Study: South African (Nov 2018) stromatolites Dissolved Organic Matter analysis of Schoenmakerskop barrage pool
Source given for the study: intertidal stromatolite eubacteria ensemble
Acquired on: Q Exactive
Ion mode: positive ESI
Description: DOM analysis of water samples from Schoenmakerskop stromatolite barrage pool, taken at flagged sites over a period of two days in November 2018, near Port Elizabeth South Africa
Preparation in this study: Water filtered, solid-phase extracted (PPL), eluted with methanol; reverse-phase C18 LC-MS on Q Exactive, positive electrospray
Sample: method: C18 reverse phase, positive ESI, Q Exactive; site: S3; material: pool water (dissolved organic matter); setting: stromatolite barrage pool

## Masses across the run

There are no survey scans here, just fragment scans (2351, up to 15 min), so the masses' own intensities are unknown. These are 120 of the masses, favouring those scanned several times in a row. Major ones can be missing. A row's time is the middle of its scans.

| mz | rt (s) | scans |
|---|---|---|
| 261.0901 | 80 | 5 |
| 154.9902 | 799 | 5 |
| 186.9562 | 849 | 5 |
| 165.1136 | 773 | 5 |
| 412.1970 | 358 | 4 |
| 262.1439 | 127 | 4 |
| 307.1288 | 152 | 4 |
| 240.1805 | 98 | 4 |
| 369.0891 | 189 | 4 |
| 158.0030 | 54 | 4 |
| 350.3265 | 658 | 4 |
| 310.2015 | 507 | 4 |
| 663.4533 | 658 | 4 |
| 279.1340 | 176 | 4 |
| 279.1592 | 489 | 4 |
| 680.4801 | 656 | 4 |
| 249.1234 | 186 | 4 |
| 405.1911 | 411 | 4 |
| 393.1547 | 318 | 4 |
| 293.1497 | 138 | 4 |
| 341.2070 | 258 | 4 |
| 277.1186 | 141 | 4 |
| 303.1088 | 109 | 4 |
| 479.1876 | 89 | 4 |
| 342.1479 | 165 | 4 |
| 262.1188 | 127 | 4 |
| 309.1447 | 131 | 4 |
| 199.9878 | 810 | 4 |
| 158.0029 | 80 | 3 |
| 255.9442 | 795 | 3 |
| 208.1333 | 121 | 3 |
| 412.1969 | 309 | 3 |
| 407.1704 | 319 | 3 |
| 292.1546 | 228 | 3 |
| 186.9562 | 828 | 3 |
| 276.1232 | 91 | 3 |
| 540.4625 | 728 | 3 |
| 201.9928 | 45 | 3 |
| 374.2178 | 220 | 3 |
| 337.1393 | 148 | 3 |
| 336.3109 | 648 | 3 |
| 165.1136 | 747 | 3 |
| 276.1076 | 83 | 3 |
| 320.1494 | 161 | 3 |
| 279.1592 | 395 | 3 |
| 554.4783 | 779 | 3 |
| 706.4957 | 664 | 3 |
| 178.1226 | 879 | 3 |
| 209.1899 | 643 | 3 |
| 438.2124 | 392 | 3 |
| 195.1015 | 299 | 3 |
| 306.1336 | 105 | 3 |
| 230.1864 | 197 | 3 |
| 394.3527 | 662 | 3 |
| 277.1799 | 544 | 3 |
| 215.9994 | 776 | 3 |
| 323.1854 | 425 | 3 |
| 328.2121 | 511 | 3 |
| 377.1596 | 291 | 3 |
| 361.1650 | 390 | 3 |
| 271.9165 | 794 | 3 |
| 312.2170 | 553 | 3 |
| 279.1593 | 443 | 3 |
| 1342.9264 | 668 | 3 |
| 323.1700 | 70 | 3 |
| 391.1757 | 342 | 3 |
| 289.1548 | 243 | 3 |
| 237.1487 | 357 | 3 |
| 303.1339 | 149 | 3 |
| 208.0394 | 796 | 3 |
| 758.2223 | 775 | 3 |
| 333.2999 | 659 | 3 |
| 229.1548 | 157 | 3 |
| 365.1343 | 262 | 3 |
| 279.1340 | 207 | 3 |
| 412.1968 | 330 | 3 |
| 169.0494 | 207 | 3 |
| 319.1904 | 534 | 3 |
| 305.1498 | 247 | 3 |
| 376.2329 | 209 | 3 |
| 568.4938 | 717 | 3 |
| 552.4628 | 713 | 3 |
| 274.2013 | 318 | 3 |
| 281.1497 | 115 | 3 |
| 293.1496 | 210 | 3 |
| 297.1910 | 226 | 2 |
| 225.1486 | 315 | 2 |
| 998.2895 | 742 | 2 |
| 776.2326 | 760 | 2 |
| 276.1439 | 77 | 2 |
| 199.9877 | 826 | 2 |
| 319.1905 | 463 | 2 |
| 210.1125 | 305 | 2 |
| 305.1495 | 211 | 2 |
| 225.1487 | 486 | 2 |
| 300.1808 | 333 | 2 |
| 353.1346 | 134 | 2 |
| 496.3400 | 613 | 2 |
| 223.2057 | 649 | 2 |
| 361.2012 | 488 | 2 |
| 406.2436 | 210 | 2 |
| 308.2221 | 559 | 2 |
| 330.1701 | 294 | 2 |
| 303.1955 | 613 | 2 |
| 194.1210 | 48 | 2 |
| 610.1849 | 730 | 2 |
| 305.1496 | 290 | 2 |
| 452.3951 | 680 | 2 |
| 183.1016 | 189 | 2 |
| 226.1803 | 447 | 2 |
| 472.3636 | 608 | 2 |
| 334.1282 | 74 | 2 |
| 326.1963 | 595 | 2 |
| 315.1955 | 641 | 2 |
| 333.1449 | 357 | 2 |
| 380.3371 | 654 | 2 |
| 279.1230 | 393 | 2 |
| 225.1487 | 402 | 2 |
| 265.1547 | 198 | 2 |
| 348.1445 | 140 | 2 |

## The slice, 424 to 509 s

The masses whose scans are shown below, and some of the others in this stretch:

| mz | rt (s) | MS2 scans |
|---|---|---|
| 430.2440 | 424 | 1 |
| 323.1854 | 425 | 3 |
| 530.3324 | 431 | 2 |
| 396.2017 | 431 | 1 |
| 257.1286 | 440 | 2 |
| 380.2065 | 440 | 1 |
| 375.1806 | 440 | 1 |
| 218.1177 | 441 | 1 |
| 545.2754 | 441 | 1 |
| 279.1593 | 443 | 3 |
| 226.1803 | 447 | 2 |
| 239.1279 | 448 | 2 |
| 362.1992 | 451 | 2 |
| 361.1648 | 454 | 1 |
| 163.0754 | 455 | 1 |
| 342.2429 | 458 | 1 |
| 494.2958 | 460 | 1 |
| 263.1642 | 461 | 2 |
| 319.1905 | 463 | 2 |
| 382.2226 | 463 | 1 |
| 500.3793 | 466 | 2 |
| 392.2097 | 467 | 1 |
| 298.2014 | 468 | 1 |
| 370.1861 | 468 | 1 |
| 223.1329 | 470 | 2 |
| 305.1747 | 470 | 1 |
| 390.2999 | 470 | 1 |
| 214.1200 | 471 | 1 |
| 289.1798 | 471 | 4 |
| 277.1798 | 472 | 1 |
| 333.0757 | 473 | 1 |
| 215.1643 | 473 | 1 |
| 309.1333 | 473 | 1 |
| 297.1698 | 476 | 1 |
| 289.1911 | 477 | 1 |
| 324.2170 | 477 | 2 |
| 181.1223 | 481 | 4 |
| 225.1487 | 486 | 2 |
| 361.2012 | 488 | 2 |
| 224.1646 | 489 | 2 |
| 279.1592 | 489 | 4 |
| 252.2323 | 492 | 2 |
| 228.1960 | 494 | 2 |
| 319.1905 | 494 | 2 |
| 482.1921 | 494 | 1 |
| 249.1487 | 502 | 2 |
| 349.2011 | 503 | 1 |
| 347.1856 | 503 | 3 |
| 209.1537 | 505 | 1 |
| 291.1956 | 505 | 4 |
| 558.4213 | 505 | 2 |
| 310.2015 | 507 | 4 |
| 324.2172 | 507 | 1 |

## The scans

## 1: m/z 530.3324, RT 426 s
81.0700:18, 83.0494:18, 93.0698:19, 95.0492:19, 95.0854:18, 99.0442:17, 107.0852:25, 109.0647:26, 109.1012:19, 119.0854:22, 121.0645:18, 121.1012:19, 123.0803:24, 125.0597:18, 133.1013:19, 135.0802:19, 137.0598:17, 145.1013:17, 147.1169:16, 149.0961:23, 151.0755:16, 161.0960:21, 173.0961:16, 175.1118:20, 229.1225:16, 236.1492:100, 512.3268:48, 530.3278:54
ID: Small ions: 151.0755 C9H11O2+, 149.0961 C10H13O+, 147.1169 C11H15+, 145.1013 C11H13+, 137.0598 C8H9O2+, 135.0802 C9H11O+, 125.0597 C7H9O2+, 121.0645 C8H9O+, 119.0854 C9H11+, 109.1012 C8H13+, 109.0647 C7H9O+, 107.0852 C8H11+, 99.0442 C5H7O2+, 95.0854 C7H11+, 95.0492 C6H7O+, 93.0698 C7H9+, 83.0494 C5H7O+, 81.0700 C6H9+.

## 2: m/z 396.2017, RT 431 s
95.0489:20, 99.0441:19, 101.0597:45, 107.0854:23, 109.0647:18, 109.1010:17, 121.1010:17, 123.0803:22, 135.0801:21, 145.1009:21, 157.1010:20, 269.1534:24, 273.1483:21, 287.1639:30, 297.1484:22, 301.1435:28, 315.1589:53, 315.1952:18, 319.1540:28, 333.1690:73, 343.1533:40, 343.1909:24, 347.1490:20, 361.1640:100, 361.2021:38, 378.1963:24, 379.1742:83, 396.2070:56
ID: Precursor loses NH3 to 379.1742, H2O + NH3 to 361.1640. Candidate ion formulas, none certain: C20H30NO7+ 0.89. Top candidate: [M+NH4]+ of C20H26O7. Assuming C20H30NO7+: assigned product ions: 379.1742 C20H27O7+, 361.1640 C20H25O6+, 347.1490 C19H23O6+, 343.1533 C20H23O5+, 333.1690 C19H25O5+, 319.1540 C18H23O5+, 315.1589 C19H23O4+, 301.1435 C18H21O4+, 297.1484 C19H21O3+, 287.1639 C18H23O3+, 273.1483 C17H21O3+, 269.1534 C18H21O2+, 157.1010 C12H13+, 145.1009 C11H13+, 135.0801 C9H11O+, 109.1010 C8H13+, 109.0647 C7H9O+, 107.0854 C8H11+, 101.0597 C5H9O2+, 99.0441 C5H7O2+, 95.0489 C6H7O+.

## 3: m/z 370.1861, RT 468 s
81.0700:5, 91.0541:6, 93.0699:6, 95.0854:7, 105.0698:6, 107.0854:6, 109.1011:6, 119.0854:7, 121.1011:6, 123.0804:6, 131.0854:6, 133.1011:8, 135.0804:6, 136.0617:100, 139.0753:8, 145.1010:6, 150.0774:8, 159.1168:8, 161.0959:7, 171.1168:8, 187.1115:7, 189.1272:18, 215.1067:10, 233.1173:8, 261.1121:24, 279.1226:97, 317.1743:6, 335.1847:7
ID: C18H28NO7+; most likely C18H24O7 as [M+NH4]+. No structure assigned. Confidence 0.91.
Assigned peaks: m/z 81.0700 C6H9+ | m/z 91.0541 C7H7+ | m/z 93.0699 C7H9+ | m/z 95.0854 C7H11+ | m/z 105.0698 C8H9+ | m/z 107.0854 C8H11+ | m/z 109.1011 C8H13+ | m/z 119.0854 C9H11+ | m/z 131.0854 C10H11+ | m/z 135.0804 C9H11O+ | m/z 139.0753 C8H11O2+ | m/z 145.1010 C11H13+ | m/z 159.1168 C12H15+ | m/z 161.0959 C11H13O+ | m/z 171.1168 C13H15+ | m/z 187.1115 C13H15O+ | m/z 189.1272 C13H17O+ | m/z 233.1173 C14H17O3+ | m/z 261.1121 C15H17O4+ | m/z 279.1226 C15H19O5+

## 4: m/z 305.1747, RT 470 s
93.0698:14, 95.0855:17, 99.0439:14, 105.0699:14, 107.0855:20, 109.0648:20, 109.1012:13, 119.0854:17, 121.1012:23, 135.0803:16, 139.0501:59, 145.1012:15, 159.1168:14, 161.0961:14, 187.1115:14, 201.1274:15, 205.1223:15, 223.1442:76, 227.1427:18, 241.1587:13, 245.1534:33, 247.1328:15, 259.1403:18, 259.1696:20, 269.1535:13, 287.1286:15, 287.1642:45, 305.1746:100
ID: The ion is C18H25O4+. Confidence 0.99.
Assigned peaks: m/z 93.0698 C7H9+ | m/z 95.0855 C7H11+ | m/z 99.0439 C5H7O2+ | m/z 105.0699 C8H9+ | m/z 107.0855 C8H11+ | m/z 109.0648 C7H9O+ | m/z 109.1012 C8H13+ | m/z 119.0854 C9H11+ | m/z 135.0803 C9H11O+ | m/z 145.1012 C11H13+ | m/z 159.1168 C12H15+ | m/z 161.0961 C11H13O+ | m/z 187.1115 C13H15O+ | m/z 201.1274 C14H17O+ | m/z 205.1223 C13H17O2+ | m/z 227.1427 C16H19O+ | m/z 241.1587 C17H21O+ | m/z 245.1534 C16H21O2+ | m/z 247.1328 C15H19O3+ | m/z 259.1696 C17H23O2+ | m/z 269.1535 C18H21O2+ | m/z 287.1642 C18H23O3+ | m/z 305.1746 C18H25O4+ (precursor)

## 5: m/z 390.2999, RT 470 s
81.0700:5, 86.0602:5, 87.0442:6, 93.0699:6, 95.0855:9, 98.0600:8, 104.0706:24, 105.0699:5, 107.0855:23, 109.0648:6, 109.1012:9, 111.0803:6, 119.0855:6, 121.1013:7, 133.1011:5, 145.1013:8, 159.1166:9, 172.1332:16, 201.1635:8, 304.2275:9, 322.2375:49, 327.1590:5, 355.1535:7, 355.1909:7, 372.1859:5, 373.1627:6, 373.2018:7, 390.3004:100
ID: C24H40NO3+; most likely C24H39NO3 as [M+H]+. No structure assigned. Confidence 0.74.
Assigned peaks: m/z 81.0700 C6H9+ | m/z 86.0602 C4H8NO+ | m/z 87.0442 C4H7O2+ | m/z 93.0699 C7H9+ | m/z 95.0855 C7H11+ | m/z 98.0600 C5H8NO+ | m/z 104.0706 C4H10NO2+ | m/z 105.0699 C8H9+ | m/z 107.0855 C8H11+ | m/z 109.0648 C7H9O+ | m/z 109.1012 C8H13+ | m/z 111.0803 C7H11O+ | m/z 119.0855 C9H11+ | m/z 145.1013 C11H13+ | m/z 159.1166 C12H15+ | m/z 172.1332 C9H18NO2+ | m/z 201.1635 C15H21+ | m/z 304.2275 C19H30NO2+ | m/z 322.2375 C19H32NO3+ | m/z 390.3004 C24H40NO3+ (precursor)

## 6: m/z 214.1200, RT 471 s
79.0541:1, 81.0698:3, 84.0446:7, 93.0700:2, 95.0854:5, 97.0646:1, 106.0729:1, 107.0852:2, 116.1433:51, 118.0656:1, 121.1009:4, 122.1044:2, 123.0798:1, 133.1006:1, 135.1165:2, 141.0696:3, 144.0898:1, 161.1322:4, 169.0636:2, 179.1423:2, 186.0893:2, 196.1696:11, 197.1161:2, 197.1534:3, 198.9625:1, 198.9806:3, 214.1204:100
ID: The ion is C12H17NNaO+. This ion alone may not settle the call.

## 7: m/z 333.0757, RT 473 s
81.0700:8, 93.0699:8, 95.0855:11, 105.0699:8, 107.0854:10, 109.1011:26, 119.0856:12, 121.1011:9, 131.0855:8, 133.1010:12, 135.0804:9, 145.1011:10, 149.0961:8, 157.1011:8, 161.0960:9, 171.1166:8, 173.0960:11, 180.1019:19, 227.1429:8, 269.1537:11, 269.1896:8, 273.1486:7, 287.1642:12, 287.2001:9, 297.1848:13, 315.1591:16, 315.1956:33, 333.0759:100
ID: Small ions: 149.0961 C10H13O+, 135.0804 C9H11O+, 131.0855 C10H11+, 119.0856 C9H11+, 109.1011 C8H13+, 107.0854 C8H11+, 105.0699 C8H9+, 95.0855 C7H11+, 93.0699 C7H9+, 81.0700 C6H9+.

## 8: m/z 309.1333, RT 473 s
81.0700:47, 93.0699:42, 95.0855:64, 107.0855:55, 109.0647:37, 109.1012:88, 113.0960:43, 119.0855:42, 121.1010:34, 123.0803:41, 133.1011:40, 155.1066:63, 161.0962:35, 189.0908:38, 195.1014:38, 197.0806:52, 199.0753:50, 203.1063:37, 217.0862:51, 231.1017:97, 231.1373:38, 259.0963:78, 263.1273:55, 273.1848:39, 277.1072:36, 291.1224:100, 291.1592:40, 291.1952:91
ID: C16H21O6+; most likely C16H20O6 as [M+H]+. No structure assigned. Confidence 0.84.
Assigned peaks: m/z 81.0700 C6H9+ | m/z 93.0699 C7H9+ | m/z 95.0855 C7H11+ | m/z 107.0855 C8H11+ | m/z 109.0647 C7H9O+ | m/z 109.1012 C8H13+ | m/z 113.0960 C7H13O+ | m/z 119.0855 C9H11+ | m/z 155.1066 C9H15O2+ | m/z 161.0962 C11H13O+ | m/z 189.0908 C12H13O2+ | m/z 195.1014 C11H15O3+ | m/z 197.0806 C10H13O4+ | m/z 199.0753 C13H11O2+ | m/z 203.1063 C13H15O2+ | m/z 217.0862 C13H13O3+ | m/z 231.1017 C14H15O3+ | m/z 231.1373 C15H19O2+ | m/z 259.0963 C15H15O4+ | m/z 263.1273 C15H19O4+ | m/z 277.1072 C15H17O5+ | m/z 291.1224 C16H19O5+

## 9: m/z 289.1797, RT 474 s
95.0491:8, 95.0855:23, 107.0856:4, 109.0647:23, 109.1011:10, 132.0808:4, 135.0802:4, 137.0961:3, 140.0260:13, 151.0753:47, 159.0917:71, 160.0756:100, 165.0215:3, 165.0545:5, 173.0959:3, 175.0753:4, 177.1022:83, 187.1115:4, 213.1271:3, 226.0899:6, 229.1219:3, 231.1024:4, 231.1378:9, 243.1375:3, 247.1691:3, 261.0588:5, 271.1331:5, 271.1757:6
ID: The ion is C18H25O3+. A better scan would help confirm this.

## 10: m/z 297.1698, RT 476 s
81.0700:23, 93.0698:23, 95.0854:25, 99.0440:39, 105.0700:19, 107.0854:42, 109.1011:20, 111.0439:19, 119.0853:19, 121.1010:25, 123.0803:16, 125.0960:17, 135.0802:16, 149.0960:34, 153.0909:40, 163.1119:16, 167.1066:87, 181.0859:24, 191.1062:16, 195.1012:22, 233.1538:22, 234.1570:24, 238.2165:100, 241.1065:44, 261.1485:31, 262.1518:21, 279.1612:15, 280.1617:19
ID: C16H25O5+; most likely C16H24O5 as [M+H]+. No structure assigned. Confidence 0.85.
Assigned peaks: m/z 81.0700 C6H9+ | m/z 93.0698 C7H9+ | m/z 95.0854 C7H11+ | m/z 99.0440 C5H7O2+ | m/z 105.0700 C8H9+ | m/z 107.0854 C8H11+ | m/z 109.1011 C8H13+ | m/z 111.0439 C6H7O2+ | m/z 119.0853 C9H11+ | m/z 125.0960 C8H13O+ | m/z 135.0802 C9H11O+ | m/z 149.0960 C10H13O+ | m/z 153.0909 C9H13O2+ | m/z 163.1119 C11H15O+ | m/z 167.1066 C10H15O2+ | m/z 181.0859 C10H13O3+ | m/z 191.1062 C12H15O2+ | m/z 195.1012 C11H15O3+ | m/z 233.1538 C15H21O2+ | m/z 241.1065 C12H17O5+ | m/z 261.1485 C16H21O3+

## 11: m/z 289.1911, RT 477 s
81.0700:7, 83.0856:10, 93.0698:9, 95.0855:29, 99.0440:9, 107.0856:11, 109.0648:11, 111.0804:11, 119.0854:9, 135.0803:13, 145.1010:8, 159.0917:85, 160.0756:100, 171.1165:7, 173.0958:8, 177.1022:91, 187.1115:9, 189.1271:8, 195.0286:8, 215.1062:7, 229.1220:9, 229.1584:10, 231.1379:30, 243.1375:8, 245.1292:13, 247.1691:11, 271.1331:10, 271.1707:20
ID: Candidate ion formulas, none certain: C17H25N2O2+ 0.54. Top candidate: [M+H]+ of C17H24N2O2. Assuming C17H25N2O2+: assigned product ions: 247.1691 C16H23O2+, 245.1292 C14H17N2O2+, 243.1375 C16H19O2+, 231.1379 C15H19O2+, 229.1584 C16H21O+, 229.1220 C15H17O2+, 215.1062 C14H15O2+, 189.1271 C13H17O+, 187.1115 C13H15O+, 177.1022 C10H13N2O+, 173.0958 C12H13O+, 171.1165 C13H15+, 160.0756 C10H10NO+, 159.0917 C10H11N2+, 145.1010 C11H13+, 135.0803 C9H11O+, 119.0854 C9H11+, 111.0804 C7H11O+, 109.0648 C7H9O+, 107.0856 C8H11+, 99.0440 C5H7O2+, 95.0855 C7H11+, 93.0698 C7H9+, 83.0856 C6H11+, 81.0700 C6H9+.

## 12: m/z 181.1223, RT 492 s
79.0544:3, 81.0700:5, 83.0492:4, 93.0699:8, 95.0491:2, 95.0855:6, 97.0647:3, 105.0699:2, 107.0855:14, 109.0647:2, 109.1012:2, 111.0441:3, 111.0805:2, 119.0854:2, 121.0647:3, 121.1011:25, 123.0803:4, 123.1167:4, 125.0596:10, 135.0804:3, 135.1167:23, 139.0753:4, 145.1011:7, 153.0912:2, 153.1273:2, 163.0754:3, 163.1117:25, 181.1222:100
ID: [M+H]+ of C11H16O2; probably Dihydroactinidiolide, CC1(C)CCCC2(C)OC(=O)C=C12 or a near isomer. Confidence 0.76. Class: Benzofurans.
Assigned peaks: m/z 79.0544 C6H7+ | m/z 81.0700 C6H9+ | m/z 83.0492 C5H7O+ | m/z 93.0699 C7H9+ | m/z 95.0491 C6H7O+ | m/z 95.0855 C7H11+ | m/z 97.0647 C6H9O+ | m/z 105.0699 C8H9+ | m/z 107.0855 C8H11+ | m/z 109.0647 C7H9O+ | m/z 109.1012 C8H13+ | m/z 111.0441 C6H7O2+ | m/z 111.0805 C7H11O+ | m/z 119.0854 C9H11+ | m/z 121.0647 C8H9O+ | m/z 123.1167 C9H15+ | m/z 125.0596 C7H9O2+ | m/z 135.0804 C9H11O+ | m/z 135.1167 C10H15+ | m/z 139.0753 C8H11O2+ | m/z 145.1011 C11H13+ | m/z 153.0912 C9H13O2+ | m/z 153.1273 C10H17O+ | m/z 163.1117 C11H15O+ | m/z 181.1222 C11H17O2+ (precursor)
Candidates for C11H16O2 [M+H]+, with the chance of each: Dihydroactinidiolide, CC1(C)CCCC2(C)OC(=O)C=C12 41% | not listed 59%

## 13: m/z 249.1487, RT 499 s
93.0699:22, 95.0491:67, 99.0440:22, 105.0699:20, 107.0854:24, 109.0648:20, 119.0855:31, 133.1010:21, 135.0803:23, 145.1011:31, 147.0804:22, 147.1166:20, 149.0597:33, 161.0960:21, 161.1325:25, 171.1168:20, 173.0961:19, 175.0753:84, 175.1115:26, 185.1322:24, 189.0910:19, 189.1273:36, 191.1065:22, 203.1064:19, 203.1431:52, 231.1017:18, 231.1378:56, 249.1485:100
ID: The ion is C15H21O3+. Confidence 1.00.
Assigned peaks: m/z 93.0699 C7H9+ | m/z 95.0491 C6H7O+ | m/z 99.0440 C5H7O2+ | m/z 105.0699 C8H9+ | m/z 107.0854 C8H11+ | m/z 109.0648 C7H9O+ | m/z 119.0855 C9H11+ | m/z 135.0803 C9H11O+ | m/z 145.1011 C11H13+ | m/z 147.0804 C10H11O+ | m/z 147.1166 C11H15+ | m/z 149.0597 C9H9O2+ | m/z 161.0960 C11H13O+ | m/z 161.1325 C12H17+ | m/z 171.1168 C13H15+ | m/z 173.0961 C12H13O+ | m/z 175.0753 C11H11O2+ | m/z 175.1115 C12H15O+ | m/z 185.1322 C14H17+ | m/z 189.0910 C12H13O2+ | m/z 189.1273 C13H17O+ | m/z 191.1065 C12H15O2+ | m/z 203.1064 C13H15O2+ | m/z 203.1431 C14H19O+ | m/z 231.1378 C15H19O2+ | m/z 249.1485 C15H21O3+ (precursor)

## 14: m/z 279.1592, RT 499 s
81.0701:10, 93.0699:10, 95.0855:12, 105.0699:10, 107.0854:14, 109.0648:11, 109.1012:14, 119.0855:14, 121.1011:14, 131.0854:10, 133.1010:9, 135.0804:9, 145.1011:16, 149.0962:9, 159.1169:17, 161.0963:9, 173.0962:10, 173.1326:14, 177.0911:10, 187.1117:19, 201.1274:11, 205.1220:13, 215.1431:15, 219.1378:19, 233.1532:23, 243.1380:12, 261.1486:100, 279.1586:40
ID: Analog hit: parthenolide | C=C1C(=O)OC2C1CCC(C)=CCCC1(C)OC21 | [M+H]+ | delta +30.0106 | +CH2O. Formula C16H22O4, [M+H]+. The link is tentative.
Assigned peaks: m/z 81.0701 C6H9+ | m/z 93.0699 C7H9+ | m/z 95.0855 C7H11+ | m/z 105.0699 C8H9+ | m/z 107.0854 C8H11+ | m/z 109.0648 C7H9O+ | m/z 109.1012 C8H13+ | m/z 119.0855 C9H11+ | m/z 131.0854 C10H11+ | m/z 135.0804 C9H11O+ | m/z 145.1011 C11H13+ | m/z 149.0962 C10H13O+ | m/z 159.1169 C12H15+ | m/z 161.0963 C11H13O+ | m/z 173.0962 C12H13O+ | m/z 177.0911 C11H13O2+ | m/z 187.1117 C13H15O+ | m/z 201.1274 C14H17O+ | m/z 205.1220 C13H17O2+ | m/z 215.1431 C15H19O+ | m/z 219.1378 C14H19O2+ | m/z 233.1532 C15H21O2+ | m/z 243.1380 C16H19O2+ | m/z 261.1486 C16H21O3+ | m/z 279.1586 C16H23O4+ (precursor)

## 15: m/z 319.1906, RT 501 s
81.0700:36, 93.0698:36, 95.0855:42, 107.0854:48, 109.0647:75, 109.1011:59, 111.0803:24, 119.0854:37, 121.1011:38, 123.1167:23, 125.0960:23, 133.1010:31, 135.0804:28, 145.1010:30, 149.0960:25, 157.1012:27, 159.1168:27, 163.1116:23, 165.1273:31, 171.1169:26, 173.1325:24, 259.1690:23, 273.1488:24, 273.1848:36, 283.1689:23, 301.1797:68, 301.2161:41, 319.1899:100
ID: The ion is C19H27O4+. Confidence 0.99.
Assigned peaks: m/z 81.0700 C6H9+ | m/z 93.0698 C7H9+ | m/z 95.0855 C7H11+ | m/z 107.0854 C8H11+ | m/z 109.0647 C7H9O+ | m/z 109.1011 C8H13+ | m/z 111.0803 C7H11O+ | m/z 119.0854 C9H11+ | m/z 123.1167 C9H15+ | m/z 125.0960 C8H13O+ | m/z 135.0804 C9H11O+ | m/z 145.1010 C11H13+ | m/z 149.0960 C10H13O+ | m/z 157.1012 C12H13+ | m/z 159.1168 C12H15+ | m/z 163.1116 C11H15O+ | m/z 165.1273 C11H17O+ | m/z 171.1169 C13H15+ | m/z 173.1325 C13H17+ | m/z 259.1690 C17H23O2+ | m/z 273.1488 C17H21O3+ | m/z 273.1848 C18H25O2+ | m/z 283.1689 C19H23O2+ | m/z 301.1797 C19H25O3+ | m/z 319.1899 C19H27O4+ (precursor)

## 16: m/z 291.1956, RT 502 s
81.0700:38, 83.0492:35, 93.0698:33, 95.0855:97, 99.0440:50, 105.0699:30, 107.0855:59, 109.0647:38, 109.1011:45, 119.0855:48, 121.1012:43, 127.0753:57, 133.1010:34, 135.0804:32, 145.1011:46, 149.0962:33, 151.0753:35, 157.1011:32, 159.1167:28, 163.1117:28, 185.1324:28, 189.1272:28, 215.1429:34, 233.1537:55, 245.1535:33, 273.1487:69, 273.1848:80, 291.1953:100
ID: The ion is C18H27O3+. Confidence 1.00.
Assigned peaks: m/z 81.0700 C6H9+ | m/z 83.0492 C5H7O+ | m/z 93.0698 C7H9+ | m/z 95.0855 C7H11+ | m/z 99.0440 C5H7O2+ | m/z 105.0699 C8H9+ | m/z 107.0855 C8H11+ | m/z 109.0647 C7H9O+ | m/z 109.1011 C8H13+ | m/z 119.0855 C9H11+ | m/z 127.0753 C7H11O2+ | m/z 135.0804 C9H11O+ | m/z 145.1011 C11H13+ | m/z 149.0962 C10H13O+ | m/z 151.0753 C9H11O2+ | m/z 157.1011 C12H13+ | m/z 159.1167 C12H15+ | m/z 163.1117 C11H15O+ | m/z 185.1324 C14H17+ | m/z 189.1272 C13H17O+ | m/z 215.1429 C15H19O+ | m/z 233.1537 C15H21O2+ | m/z 245.1535 C16H21O2+ | m/z 273.1848 C18H25O2+ | m/z 291.1953 C18H27O3+ (precursor)

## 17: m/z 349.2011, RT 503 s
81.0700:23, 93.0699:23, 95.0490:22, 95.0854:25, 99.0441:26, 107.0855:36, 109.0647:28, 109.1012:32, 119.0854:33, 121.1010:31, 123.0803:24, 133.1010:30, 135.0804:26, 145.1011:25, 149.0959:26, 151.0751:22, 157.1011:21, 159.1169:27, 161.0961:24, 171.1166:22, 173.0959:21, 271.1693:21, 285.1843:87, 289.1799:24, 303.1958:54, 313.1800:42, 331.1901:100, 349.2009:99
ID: C20H29O5+; most likely C20H28O5 as [M+H]+. No structure assigned. Confidence 0.84.
Assigned peaks: m/z 81.0700 C6H9+ | m/z 93.0699 C7H9+ | m/z 95.0490 C6H7O+ | m/z 95.0854 C7H11+ | m/z 99.0441 C5H7O2+ | m/z 107.0855 C8H11+ | m/z 109.0647 C7H9O+ | m/z 109.1012 C8H13+ | m/z 119.0854 C9H11+ | m/z 135.0804 C9H11O+ | m/z 145.1011 C11H13+ | m/z 149.0959 C10H13O+ | m/z 151.0751 C9H11O2+ | m/z 157.1011 C12H13+ | m/z 159.1169 C12H15+ | m/z 161.0961 C11H13O+ | m/z 171.1166 C13H15+ | m/z 173.0959 C12H13O+ | m/z 271.1693 C18H23O2+ | m/z 285.1843 C19H25O2+ | m/z 289.1799 C18H25O3+ | m/z 303.1958 C19H27O3+ | m/z 313.1800 C20H25O3+ | m/z 331.1901 C20H27O4+ | m/z 349.2009 C20H29O5+ (precursor)

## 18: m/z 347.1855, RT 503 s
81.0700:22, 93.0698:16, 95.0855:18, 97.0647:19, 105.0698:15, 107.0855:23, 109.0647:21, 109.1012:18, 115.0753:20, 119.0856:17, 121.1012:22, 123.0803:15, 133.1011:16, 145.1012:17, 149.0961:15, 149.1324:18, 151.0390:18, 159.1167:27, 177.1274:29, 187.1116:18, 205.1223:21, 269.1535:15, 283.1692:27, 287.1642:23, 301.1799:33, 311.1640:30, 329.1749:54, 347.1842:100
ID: The ion is C20H27O5+. Confidence 1.00.
Assigned peaks: m/z 81.0700 C6H9+ | m/z 93.0698 C7H9+ | m/z 95.0855 C7H11+ | m/z 97.0647 C6H9O+ | m/z 105.0698 C8H9+ | m/z 107.0855 C8H11+ | m/z 109.0647 C7H9O+ | m/z 109.1012 C8H13+ | m/z 115.0753 C6H11O2+ | m/z 119.0856 C9H11+ | m/z 145.1012 C11H13+ | m/z 149.0961 C10H13O+ | m/z 149.1324 C11H17+ | m/z 151.0390 C8H7O3+ | m/z 159.1167 C12H15+ | m/z 177.1274 C12H17O+ | m/z 187.1116 C13H15O+ | m/z 205.1223 C13H17O2+ | m/z 269.1535 C18H21O2+ | m/z 283.1692 C19H23O2+ | m/z 287.1642 C18H23O3+ | m/z 301.1799 C19H25O3+ | m/z 311.1640 C20H23O3+ | m/z 329.1749 C20H25O4+ | m/z 347.1842 C20H27O5+ (precursor)

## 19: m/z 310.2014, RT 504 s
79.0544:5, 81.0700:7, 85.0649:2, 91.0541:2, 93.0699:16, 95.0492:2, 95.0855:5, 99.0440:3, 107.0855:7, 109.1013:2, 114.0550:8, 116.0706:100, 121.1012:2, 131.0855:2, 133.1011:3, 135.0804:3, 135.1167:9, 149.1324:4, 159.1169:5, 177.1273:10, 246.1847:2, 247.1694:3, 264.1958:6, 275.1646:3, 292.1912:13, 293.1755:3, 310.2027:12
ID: The ion is C17H28NO4+. Confidence 1.00. Class: Carboxylic acids and derivatives.
Assigned peaks: m/z 79.0544 C6H7+ | m/z 81.0700 C6H9+ | m/z 93.0699 C7H9+ | m/z 95.0855 C7H11+ | m/z 107.0855 C8H11+ | m/z 114.0550 C5H8NO2+ | m/z 116.0706 C5H10NO2+ | m/z 135.1167 C10H15+ | m/z 149.1324 C11H17+ | m/z 159.1169 C12H15+ | m/z 177.1273 C12H17O+ | m/z 264.1958 C16H26NO2+ | m/z 292.1912 C17H26NO3+ | m/z 310.2027 C17H28NO4+ (precursor)

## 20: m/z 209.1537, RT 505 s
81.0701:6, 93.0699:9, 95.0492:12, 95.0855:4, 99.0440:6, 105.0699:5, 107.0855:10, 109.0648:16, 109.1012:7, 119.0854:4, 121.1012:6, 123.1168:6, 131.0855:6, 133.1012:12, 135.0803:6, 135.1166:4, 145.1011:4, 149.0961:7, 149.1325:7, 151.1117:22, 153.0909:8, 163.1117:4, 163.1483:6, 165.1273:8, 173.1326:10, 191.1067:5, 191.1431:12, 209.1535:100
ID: The ion is C13H21O2+. Confidence 1.00.
Assigned peaks: m/z 81.0701 C6H9+ | m/z 93.0699 C7H9+ | m/z 95.0492 C6H7O+ | m/z 95.0855 C7H11+ | m/z 99.0440 C5H7O2+ | m/z 105.0699 C8H9+ | m/z 107.0855 C8H11+ | m/z 109.0648 C7H9O+ | m/z 109.1012 C8H13+ | m/z 119.0854 C9H11+ | m/z 123.1168 C9H15+ | m/z 131.0855 C10H11+ | m/z 135.0803 C9H11O+ | m/z 135.1166 C10H15+ | m/z 145.1011 C11H13+ | m/z 149.0961 C10H13O+ | m/z 149.1325 C11H17+ | m/z 151.1117 C10H15O+ | m/z 153.0909 C9H13O2+ | m/z 163.1117 C11H15O+ | m/z 163.1483 C12H19+ | m/z 165.1273 C11H17O+ | m/z 173.1326 C13H17+ | m/z 191.1431 C13H19O+ | m/z 209.1535 C13H21O2+ (precursor)

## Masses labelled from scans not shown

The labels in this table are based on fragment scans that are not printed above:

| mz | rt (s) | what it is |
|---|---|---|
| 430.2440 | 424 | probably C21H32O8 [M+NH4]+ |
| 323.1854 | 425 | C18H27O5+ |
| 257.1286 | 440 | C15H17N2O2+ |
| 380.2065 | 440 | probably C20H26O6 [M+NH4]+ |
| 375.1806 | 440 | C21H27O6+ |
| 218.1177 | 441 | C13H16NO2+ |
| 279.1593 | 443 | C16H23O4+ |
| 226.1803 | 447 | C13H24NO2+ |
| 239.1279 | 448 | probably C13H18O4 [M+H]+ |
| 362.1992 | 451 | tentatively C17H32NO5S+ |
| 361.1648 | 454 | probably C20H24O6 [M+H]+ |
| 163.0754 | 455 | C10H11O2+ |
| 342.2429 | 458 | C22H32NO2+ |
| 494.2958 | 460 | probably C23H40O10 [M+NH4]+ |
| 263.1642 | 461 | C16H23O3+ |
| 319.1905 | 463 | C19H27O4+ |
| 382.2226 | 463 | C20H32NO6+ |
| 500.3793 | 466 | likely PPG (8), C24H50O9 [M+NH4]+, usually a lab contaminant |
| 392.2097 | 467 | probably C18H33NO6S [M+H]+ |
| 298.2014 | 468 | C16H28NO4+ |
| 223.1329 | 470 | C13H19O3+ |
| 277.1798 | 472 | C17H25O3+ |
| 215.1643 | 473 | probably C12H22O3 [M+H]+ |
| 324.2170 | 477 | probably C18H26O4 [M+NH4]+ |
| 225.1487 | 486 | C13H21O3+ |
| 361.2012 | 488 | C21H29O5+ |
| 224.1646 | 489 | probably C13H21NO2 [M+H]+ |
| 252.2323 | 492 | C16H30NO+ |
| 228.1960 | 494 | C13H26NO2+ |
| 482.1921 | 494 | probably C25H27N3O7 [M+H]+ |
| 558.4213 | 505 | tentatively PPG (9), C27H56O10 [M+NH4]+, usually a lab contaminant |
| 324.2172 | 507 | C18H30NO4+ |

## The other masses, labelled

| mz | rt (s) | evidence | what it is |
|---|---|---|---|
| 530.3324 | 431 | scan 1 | no label |
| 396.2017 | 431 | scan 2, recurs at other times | no label (perhaps background, or a peak's tail) |
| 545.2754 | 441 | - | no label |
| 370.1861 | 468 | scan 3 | probably C18H24O7 [M+NH4]+ |
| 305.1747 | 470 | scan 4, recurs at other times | C18H25O4+ (perhaps background, or a peak's tail) |
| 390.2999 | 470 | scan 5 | probably C24H39NO3 [M+H]+ |
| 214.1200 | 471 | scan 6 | probably C12H17NNaO+ |
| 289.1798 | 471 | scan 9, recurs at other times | probably C18H25O3+ (perhaps background, or a peak's tail) |
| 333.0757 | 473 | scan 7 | no label |
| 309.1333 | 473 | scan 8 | probably C16H20O6 [M+H]+ |
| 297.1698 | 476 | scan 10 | probably C16H24O5 [M+H]+ |
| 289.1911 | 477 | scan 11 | no label |
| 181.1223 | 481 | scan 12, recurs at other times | likely Dihydroactinidiolide or an isomer, C11H16O2 [M+H]+ (perhaps background, or a peak's tail) |
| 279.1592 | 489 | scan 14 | probably C16H22O4 [M+H]+ |
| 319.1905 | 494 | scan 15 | C19H27O4+ |
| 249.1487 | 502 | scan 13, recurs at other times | C15H21O3+ (perhaps background, or a peak's tail) |
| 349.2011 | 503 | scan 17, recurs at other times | probably C20H28O5 [M+H]+ (perhaps background, or a peak's tail) |
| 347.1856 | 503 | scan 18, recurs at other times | C20H27O5+ (perhaps background, or a peak's tail) |
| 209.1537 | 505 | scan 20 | C13H21O2+ |
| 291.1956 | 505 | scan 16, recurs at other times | C18H27O3+ (perhaps background, or a peak's tail) |
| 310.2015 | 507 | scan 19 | C17H28NO4+ |